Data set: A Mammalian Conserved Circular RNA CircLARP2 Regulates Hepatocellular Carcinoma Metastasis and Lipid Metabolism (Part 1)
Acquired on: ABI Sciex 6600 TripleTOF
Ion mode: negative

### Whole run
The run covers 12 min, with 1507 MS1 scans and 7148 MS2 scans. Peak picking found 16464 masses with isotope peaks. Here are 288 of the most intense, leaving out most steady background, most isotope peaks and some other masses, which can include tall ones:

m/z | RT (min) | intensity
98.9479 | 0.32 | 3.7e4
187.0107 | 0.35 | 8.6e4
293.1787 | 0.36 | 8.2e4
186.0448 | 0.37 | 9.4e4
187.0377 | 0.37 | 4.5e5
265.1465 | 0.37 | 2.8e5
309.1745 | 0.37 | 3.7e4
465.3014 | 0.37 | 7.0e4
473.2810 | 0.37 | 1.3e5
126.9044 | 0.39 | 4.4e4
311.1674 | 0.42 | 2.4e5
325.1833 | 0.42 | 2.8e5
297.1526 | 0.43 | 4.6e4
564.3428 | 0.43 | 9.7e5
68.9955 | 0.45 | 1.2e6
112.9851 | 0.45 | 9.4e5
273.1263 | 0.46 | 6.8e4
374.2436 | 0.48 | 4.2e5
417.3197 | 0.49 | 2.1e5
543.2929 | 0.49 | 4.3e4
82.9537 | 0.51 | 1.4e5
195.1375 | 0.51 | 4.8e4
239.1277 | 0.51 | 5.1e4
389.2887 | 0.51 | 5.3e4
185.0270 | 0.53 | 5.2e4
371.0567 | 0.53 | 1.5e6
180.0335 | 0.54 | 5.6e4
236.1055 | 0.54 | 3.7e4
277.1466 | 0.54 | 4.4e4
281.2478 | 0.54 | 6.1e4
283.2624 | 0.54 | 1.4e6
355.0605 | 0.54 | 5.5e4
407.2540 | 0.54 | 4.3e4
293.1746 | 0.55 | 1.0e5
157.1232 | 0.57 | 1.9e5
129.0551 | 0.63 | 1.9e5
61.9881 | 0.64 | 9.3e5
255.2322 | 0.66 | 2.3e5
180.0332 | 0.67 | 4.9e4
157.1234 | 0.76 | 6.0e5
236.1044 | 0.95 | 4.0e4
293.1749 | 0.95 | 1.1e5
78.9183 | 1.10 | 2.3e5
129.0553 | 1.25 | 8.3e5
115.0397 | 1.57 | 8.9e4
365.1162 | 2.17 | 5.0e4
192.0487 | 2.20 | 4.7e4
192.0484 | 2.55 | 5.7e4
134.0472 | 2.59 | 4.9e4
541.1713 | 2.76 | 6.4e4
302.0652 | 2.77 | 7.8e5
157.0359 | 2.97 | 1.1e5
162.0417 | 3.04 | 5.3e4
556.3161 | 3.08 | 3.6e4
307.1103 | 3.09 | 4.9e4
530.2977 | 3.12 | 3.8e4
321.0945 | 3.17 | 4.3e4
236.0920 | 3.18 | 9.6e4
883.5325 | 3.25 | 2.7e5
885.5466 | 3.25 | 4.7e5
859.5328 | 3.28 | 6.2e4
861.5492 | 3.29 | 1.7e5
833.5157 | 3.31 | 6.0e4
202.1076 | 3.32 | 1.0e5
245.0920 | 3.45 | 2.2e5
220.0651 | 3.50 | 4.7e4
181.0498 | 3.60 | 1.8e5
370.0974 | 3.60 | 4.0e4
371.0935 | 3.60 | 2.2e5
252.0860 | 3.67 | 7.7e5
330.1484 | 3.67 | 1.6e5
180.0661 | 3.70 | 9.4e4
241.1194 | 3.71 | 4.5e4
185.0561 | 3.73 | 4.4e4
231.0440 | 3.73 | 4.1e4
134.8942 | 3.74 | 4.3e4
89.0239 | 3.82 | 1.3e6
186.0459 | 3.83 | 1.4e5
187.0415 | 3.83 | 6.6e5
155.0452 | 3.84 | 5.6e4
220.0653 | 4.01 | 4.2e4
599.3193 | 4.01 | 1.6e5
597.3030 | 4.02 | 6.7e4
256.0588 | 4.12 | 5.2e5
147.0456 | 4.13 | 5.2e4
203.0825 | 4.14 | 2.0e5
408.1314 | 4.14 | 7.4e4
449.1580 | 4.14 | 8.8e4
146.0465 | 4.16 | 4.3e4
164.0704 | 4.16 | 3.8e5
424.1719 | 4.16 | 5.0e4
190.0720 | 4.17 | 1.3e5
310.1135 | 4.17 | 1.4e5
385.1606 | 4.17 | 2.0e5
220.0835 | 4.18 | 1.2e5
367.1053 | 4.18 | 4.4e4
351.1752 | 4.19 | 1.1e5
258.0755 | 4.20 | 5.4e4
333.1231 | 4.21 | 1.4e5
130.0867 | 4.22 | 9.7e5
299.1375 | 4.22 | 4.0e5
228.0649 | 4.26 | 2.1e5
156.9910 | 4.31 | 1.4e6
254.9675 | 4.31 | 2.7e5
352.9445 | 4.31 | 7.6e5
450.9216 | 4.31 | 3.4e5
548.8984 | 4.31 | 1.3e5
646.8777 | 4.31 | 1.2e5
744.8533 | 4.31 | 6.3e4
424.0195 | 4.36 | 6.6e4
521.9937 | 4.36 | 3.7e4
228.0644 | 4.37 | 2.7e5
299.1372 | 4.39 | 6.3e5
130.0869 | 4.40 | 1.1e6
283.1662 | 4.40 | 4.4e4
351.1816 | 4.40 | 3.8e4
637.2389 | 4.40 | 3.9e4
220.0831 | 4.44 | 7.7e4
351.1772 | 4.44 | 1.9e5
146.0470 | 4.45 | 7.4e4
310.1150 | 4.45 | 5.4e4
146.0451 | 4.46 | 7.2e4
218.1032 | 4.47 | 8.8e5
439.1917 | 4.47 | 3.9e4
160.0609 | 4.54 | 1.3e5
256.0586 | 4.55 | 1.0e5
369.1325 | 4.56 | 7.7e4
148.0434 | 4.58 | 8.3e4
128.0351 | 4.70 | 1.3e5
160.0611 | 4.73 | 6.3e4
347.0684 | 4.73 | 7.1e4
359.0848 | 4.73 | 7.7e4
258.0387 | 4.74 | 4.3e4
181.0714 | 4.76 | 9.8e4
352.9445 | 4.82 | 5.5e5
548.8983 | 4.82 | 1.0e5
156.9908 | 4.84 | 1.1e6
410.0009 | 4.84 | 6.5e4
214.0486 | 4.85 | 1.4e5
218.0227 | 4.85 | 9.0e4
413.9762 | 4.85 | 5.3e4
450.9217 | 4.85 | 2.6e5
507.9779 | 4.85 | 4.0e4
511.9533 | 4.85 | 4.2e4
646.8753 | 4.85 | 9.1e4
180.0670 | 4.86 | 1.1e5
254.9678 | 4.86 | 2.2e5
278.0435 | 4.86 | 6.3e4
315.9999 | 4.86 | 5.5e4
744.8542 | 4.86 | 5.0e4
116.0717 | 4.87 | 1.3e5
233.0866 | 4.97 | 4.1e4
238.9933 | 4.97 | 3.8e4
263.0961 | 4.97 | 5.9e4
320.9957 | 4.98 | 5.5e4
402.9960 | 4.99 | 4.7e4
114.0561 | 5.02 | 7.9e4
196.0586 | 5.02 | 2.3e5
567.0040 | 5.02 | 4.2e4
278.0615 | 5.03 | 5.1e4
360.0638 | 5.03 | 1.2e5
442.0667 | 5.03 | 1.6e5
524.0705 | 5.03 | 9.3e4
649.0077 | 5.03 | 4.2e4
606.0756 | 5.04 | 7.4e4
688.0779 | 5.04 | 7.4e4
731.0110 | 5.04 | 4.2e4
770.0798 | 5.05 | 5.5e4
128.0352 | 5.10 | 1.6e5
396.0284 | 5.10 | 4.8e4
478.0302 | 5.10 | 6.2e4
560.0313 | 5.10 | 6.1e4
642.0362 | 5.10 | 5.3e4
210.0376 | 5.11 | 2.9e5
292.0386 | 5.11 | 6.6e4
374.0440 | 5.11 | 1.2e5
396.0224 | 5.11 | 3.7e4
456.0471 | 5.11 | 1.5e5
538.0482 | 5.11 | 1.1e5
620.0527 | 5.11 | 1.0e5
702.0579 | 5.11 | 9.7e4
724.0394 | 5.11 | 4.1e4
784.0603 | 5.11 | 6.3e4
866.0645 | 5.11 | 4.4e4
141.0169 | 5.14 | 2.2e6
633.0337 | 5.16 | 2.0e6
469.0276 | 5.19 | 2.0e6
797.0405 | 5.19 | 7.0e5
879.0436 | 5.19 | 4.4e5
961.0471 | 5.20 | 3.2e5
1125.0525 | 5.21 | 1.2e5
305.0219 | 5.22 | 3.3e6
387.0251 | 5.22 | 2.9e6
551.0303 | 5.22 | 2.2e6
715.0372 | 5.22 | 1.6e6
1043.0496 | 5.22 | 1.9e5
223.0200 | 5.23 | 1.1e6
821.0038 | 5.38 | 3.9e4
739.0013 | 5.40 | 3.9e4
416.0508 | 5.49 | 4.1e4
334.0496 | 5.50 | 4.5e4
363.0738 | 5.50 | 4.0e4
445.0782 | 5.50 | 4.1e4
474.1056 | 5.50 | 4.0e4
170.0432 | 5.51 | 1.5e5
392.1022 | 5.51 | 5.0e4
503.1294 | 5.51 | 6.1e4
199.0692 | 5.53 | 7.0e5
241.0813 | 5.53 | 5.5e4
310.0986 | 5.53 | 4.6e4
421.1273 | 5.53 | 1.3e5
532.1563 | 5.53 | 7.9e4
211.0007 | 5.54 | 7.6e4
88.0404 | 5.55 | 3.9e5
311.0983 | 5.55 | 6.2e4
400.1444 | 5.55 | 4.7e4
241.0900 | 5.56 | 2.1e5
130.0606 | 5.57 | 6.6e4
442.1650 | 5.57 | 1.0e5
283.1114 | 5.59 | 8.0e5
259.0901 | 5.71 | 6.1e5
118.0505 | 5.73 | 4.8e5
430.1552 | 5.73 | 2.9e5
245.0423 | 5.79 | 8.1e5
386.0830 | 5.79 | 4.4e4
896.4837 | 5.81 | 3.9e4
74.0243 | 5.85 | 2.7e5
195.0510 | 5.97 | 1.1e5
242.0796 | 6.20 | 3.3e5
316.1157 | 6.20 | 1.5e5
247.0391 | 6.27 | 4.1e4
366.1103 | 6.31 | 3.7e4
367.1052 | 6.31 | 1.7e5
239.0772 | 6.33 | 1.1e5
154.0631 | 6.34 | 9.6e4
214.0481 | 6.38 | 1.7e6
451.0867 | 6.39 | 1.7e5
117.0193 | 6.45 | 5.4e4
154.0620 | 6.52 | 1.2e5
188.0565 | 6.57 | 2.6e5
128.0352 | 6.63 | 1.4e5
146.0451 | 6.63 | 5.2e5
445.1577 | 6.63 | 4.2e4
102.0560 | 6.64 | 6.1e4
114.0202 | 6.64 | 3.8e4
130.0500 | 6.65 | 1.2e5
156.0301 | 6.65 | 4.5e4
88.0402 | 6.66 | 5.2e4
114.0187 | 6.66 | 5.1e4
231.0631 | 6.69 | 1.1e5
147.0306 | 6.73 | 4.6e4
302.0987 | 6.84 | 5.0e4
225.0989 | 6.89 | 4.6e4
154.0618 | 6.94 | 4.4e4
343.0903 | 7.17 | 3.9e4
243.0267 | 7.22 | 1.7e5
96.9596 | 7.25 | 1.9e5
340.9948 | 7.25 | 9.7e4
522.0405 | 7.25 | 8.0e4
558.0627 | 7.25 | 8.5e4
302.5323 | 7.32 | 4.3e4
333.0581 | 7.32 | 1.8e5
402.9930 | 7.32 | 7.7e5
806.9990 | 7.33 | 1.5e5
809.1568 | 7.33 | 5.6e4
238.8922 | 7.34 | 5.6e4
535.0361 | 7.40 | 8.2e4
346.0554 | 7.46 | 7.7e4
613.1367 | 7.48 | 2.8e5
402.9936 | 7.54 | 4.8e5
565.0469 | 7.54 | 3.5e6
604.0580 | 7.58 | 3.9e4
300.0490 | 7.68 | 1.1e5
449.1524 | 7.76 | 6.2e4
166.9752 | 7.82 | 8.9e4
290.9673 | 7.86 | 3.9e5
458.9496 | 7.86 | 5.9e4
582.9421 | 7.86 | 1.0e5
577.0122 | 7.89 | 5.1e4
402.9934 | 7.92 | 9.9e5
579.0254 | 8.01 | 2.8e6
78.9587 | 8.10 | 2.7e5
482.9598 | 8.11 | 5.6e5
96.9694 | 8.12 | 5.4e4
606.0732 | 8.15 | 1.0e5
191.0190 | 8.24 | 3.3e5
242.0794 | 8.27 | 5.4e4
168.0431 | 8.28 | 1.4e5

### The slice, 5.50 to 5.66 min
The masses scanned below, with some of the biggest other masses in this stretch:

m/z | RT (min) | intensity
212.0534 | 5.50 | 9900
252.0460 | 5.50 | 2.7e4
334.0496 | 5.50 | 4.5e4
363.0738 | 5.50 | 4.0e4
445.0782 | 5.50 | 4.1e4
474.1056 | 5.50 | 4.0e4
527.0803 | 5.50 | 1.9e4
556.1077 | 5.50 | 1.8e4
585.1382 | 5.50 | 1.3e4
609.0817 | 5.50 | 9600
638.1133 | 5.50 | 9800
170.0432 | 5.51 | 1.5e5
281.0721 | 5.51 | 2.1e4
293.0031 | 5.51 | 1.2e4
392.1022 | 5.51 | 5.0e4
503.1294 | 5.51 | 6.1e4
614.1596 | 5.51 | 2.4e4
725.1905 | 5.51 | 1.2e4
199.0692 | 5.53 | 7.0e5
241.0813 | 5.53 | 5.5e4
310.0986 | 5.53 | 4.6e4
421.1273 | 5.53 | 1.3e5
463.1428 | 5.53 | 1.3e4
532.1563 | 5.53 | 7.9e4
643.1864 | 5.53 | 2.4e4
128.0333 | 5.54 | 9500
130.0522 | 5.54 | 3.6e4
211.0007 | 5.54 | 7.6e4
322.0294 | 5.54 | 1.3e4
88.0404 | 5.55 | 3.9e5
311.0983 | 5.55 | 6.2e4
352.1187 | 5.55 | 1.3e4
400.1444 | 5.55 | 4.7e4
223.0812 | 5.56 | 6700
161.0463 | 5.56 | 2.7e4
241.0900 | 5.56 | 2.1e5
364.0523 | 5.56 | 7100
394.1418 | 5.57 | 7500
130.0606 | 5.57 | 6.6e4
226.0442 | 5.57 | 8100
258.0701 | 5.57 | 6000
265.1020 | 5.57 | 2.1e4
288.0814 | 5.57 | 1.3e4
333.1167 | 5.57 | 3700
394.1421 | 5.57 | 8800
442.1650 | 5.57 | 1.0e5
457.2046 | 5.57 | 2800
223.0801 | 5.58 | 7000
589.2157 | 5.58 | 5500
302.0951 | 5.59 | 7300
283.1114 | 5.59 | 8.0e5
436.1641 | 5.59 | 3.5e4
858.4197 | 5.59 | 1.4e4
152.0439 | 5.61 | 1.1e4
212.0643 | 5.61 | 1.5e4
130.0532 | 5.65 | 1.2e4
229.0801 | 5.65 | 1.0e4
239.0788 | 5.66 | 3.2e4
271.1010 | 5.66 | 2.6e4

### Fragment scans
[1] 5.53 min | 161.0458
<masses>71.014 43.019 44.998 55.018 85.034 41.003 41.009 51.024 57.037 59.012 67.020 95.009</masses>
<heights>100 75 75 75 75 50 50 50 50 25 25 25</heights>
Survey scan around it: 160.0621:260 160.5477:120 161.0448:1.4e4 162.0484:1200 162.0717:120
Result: Likely formula C6H10O5 ([M-H]-, ion C6H9O5-).
Annotated peaks: 41.003 = C2HO- (loss of C4H8O4); 43.019 = C2H3O- (loss of C4H6O4); 44.998 = CHO2- (loss of C5H8O3); 51.024 = C4H3- (loss of C2H6O5); 55.018 = C3H3O- (loss of C3H6O4); 67.020 = C4H3O- (loss of C2H6O4); 71.014 = C3H3O2- (loss of C3H6O3)
Ranked candidates for C6H10O5 [M-H]-: 2-(hydroxymethyl)-3,6-dihydro-2H-pyran-3,5,6-triol, OCC1OC(O)C(O)=CC1O 24%; 3,6-anhydro-galactose, OC1OC2COC(C1O)C2O 10%; 1,6-anhydro-b-glucose, OC1C2COC(O2)C(O)C1O 8%; other 58%

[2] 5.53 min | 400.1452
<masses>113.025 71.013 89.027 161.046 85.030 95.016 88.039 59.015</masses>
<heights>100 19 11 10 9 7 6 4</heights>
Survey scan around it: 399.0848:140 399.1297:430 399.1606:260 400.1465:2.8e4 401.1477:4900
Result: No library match. Candidate ion formulas, none certain: C18H26NO7S-, score 0.18. Fragments with one fitting formula: 113.025 C5H5O3-, 88.039 C3H6NO2-, 85.030 C4H5O2-, 71.013 C3H3O2-. Possible markers: 113.025 (hexuronic acid or hexose fragment).

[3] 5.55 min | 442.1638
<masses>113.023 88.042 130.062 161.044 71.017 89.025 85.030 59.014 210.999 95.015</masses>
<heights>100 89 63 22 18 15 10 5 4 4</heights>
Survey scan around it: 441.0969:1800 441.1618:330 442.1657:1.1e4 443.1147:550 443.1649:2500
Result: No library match. No confident formula. Fragments with one fitting formula: 88.042 C3H6NO2-, 85.030 C4H5O2-, 59.014 C2H3O2-.

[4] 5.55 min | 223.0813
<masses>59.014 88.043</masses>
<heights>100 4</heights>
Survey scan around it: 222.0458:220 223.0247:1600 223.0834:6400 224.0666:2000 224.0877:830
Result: Ion formula C8H15O7-; adduct and structure open.
Annotated peaks: 59.014 = C2H3O2- (loss of C6H12O5)
Ranked candidates for C6H12O5 [M+CH3COO]-: Rhamnose, CC1OC(O)C(O)C(O)C1O 48%; 1,5-anhydro-glucitol, OCC1OCC(O)C(O)C1O 8%; other 44%

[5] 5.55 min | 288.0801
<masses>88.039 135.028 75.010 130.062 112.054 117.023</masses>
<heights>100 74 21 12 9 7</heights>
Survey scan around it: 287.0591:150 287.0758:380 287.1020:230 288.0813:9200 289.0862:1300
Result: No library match. Candidate ion formulas, none certain: C14H14N3O2S-, score 0.39. Fragments with one fitting formula: 88.039 C3H6NO2-, 75.010 C2H3O3-.

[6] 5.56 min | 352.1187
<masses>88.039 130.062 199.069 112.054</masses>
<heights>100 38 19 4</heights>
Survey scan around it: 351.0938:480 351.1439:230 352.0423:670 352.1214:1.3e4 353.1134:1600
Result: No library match. Candidate ion formulas, none certain: C12H22N3O7S-, score 0.14. Fragments with one fitting formula: 88.039 C3H6NO2-.

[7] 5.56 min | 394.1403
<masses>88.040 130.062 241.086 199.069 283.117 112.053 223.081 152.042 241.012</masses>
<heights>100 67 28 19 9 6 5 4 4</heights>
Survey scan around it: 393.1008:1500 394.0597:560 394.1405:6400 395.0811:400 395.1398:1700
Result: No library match. Candidate ion formulas, none certain: C19H19F3N3O3-, score 0.27. Fragments with one fitting formula: 88.040 C3H6NO2-.

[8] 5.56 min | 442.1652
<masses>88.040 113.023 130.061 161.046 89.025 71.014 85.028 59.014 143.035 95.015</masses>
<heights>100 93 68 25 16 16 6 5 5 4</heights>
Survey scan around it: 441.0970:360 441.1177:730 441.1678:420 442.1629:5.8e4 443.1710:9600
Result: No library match. Candidate ion formulas, none certain: C19H28N3O7S-, score 0.13. Fragments with one fitting formula: 88.040 C3H6NO2-, 71.014 C3H3O2-, 59.014 C2H3O2-.

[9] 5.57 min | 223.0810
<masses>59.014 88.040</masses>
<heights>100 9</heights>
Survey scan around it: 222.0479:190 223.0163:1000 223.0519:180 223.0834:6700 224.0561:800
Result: Ion formula C8H15O7-; adduct and structure open. This scan alone may not settle the call.
Annotated peaks: 59.014 = C2H3O2- (loss of C6H12O5)
Ranked candidates: Rhamnose, CC1OC(O)C(O)C(O)C1O as [M+CH3COO]- 17%; Mannitol 1-acetate, CC(=O)OCC(O)C(O)C(O)C(O)CO as [M-H]- 4%; other 79%

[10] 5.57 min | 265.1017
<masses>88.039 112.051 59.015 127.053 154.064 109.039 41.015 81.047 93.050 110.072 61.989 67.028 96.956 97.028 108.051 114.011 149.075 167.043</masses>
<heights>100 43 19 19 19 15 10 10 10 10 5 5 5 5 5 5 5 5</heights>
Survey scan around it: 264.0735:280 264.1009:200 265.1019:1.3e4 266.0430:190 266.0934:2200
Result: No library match. Candidate ion formulas, none certain: C13H17N2O2S-, score 0.68. Top candidate: [M-H]- of C13H18N2O2S. If C13H17N2O2S-: fragment formulas: 149.075 C5H13N2OS-, 127.053 C5H7N2O2-, 109.039 C5H5N2O-, 97.028 C5H5O2-, 93.050 C2H9N2S-, 88.039 C3H6NO2-, 81.047 C4H5N2-, 59.015 C2H3O2-.

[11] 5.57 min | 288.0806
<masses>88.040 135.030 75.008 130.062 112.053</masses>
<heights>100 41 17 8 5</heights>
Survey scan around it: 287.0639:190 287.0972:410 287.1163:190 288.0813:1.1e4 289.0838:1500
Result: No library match. Candidate ion formulas, none certain: C10H14N3O7-, score 0.23. Fragments with one fitting formula: 88.040 C3H6NO2-, 75.008 C2H3O3-.

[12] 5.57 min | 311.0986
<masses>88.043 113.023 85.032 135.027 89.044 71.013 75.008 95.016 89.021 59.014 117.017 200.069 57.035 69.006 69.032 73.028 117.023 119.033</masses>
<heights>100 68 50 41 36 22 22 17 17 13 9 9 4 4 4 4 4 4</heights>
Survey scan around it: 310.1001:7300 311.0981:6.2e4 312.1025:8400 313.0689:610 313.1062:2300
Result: Ion formula C11H19O10-; adduct and structure open. Much of the strong signal is not assigned to this ion.

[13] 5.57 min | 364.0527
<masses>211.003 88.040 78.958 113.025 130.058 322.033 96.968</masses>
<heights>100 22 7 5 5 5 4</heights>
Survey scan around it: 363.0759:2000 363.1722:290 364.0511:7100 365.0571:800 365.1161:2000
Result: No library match. Candidate ion formulas, none certain: C16H15ClN3O3S-, score 0.16. Fragments with one fitting formula: 113.025 C5H5O3-, 88.040 C3H6NO2-.

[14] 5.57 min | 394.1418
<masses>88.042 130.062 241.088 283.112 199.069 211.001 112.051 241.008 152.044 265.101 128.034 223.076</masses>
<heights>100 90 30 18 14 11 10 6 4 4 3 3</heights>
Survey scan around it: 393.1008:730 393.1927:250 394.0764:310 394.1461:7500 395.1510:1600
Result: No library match. Candidate ion formulas, none certain: C19H19F3N3O3-, score 0.15. Fragments with one fitting formula: 88.042 C3H6NO2-.

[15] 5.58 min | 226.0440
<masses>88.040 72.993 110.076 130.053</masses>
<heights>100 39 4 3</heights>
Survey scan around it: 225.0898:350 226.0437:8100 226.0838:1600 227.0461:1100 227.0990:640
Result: Tentatively Creatinine, CN1CC(=O)NC1=N (C4H7N3O, [M+CF3COO]-). This ion alone may not settle the call.
Annotated peaks: 72.993 = C2HO3- (loss of C4H6F3N3); 88.040 = C3H6NO2- (loss of C3HF3N2O)

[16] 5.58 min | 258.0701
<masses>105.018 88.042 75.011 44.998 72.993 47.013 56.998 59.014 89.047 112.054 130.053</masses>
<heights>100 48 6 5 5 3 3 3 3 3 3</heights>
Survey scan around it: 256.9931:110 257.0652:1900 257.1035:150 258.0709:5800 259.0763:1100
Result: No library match. No confident formula. Fragments with one fitting formula: 105.018 C3H5O4-, 88.042 C3H6NO2-.

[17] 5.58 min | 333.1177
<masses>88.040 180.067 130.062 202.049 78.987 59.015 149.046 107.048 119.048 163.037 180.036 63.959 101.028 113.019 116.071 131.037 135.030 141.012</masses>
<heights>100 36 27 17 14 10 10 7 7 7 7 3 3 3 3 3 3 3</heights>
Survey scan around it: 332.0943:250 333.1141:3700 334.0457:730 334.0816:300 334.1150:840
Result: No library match. No confident formula. Fragments with one fitting formula: 88.040 C3H6NO2-, 59.015 C2H3O2-.

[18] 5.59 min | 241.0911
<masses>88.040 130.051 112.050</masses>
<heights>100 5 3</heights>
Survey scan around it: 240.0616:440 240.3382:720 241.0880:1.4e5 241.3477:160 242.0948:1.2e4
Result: Best ion formula, uncertain: C8H17O8-. This ion alone may not settle the call. Much of the strong signal is not assigned to this ion.

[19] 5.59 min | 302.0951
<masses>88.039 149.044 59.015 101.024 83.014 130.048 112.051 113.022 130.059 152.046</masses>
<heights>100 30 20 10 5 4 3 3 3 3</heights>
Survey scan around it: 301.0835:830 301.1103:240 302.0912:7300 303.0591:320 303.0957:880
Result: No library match. No confident formula. Fragments with one fitting formula: 88.039 C3H6NO2-, 83.014 C4H3O2-, 59.015 C2H3O2-.

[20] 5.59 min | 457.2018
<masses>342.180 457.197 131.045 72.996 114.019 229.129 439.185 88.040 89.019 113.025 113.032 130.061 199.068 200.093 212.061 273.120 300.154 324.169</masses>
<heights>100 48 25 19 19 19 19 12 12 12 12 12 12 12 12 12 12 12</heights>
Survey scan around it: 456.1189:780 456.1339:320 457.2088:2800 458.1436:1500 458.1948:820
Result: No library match. No confident formula. Fragments with one fitting formula: 114.019 C4H4NO3-, 113.025 C5H5O3-, 88.040 C3H6NO2-.

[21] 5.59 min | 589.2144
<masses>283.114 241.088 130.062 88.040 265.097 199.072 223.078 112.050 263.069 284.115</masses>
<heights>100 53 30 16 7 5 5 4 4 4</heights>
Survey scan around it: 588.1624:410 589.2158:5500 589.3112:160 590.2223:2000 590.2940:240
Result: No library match. Candidate ion formulas, none certain: C27H33N4O11-, score 0.12. Fragments with one fitting formula: 88.040 C3H6NO2-.

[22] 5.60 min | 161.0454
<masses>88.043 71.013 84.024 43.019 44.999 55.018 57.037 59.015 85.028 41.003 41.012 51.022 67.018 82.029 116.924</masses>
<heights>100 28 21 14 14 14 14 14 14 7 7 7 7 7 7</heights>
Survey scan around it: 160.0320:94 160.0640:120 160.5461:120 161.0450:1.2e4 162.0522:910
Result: Best ion formula, uncertain: C6H9O5-. This scan alone may not settle the call. Much of the strong signal is not assigned to this ion.

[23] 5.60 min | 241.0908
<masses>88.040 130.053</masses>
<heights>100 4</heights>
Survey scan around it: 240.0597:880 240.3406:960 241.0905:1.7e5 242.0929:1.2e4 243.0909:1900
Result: Best ion formula, uncertain: C8H17O8-. This ion alone may not settle the call. Much of the strong signal is not assigned to this ion.

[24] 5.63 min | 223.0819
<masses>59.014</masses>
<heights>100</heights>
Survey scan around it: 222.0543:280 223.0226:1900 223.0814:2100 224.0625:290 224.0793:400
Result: Ion formula C8H15O7-; adduct and structure open. This scan alone may not settle the call.
Annotated peaks: 59.014 = C2H3O2- (loss of C6H12O5)
Ranked candidates: Rhamnose, CC1OC(O)C(O)C(O)C1O as [M+CH3COO]- 17%; Mannitol 1-acetate, CC(=O)OCC(O)C(O)C(O)C(O)CO as [M-H]- 4%; other 79%

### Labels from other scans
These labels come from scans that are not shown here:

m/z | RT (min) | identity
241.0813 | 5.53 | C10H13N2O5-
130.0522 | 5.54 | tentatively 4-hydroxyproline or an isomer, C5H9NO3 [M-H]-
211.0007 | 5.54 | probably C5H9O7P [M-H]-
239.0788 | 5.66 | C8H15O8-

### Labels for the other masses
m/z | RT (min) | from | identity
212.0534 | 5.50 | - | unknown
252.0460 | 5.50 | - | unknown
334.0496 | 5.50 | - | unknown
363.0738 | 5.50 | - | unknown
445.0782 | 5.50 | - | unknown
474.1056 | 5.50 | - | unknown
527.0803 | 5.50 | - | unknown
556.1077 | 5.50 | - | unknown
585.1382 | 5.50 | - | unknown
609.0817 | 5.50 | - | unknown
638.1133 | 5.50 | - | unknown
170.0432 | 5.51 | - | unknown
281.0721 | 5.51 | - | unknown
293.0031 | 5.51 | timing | probably [M-H+CH3COONa]- of the molecule that gives 211.0007 (C5H9O7P)
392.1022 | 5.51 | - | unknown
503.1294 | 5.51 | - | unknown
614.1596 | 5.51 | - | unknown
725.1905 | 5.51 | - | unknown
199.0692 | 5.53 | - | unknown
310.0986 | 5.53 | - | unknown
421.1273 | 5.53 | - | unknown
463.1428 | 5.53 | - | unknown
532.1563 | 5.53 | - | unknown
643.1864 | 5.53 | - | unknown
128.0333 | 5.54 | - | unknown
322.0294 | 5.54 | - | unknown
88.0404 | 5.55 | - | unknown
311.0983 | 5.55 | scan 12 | probably C11H19O10- (the spectrum may be mixed)
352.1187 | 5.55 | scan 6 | unknown
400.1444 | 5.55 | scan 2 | unknown
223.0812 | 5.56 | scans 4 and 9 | C8H15O7-
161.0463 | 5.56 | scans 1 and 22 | probably C6H10O5 [M-H]-
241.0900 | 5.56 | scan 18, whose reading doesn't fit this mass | unknown
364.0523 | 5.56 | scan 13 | unknown
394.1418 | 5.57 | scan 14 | unknown
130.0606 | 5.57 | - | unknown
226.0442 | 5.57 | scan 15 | tentatively Creatinine, C4H7N3O [M+CF3COO]-
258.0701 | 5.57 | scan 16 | unknown
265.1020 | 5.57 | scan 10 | unknown
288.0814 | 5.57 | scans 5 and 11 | unknown
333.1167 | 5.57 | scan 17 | unknown
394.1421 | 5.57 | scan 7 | unknown
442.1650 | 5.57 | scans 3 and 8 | unknown
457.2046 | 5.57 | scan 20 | unknown
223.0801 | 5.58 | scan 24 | probably C8H15O7-
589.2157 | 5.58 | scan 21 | unknown
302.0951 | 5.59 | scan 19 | unknown
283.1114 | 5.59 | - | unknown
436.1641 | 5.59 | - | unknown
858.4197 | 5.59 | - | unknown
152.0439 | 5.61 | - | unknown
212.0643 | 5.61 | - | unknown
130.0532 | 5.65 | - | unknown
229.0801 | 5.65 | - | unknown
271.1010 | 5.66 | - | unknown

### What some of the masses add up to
- At 5.54 min, 2 masses probably come from one molecule, C5H9O7P: 211.0007 [M-H]- and 293.0031 [M-H+CH3COONa]-.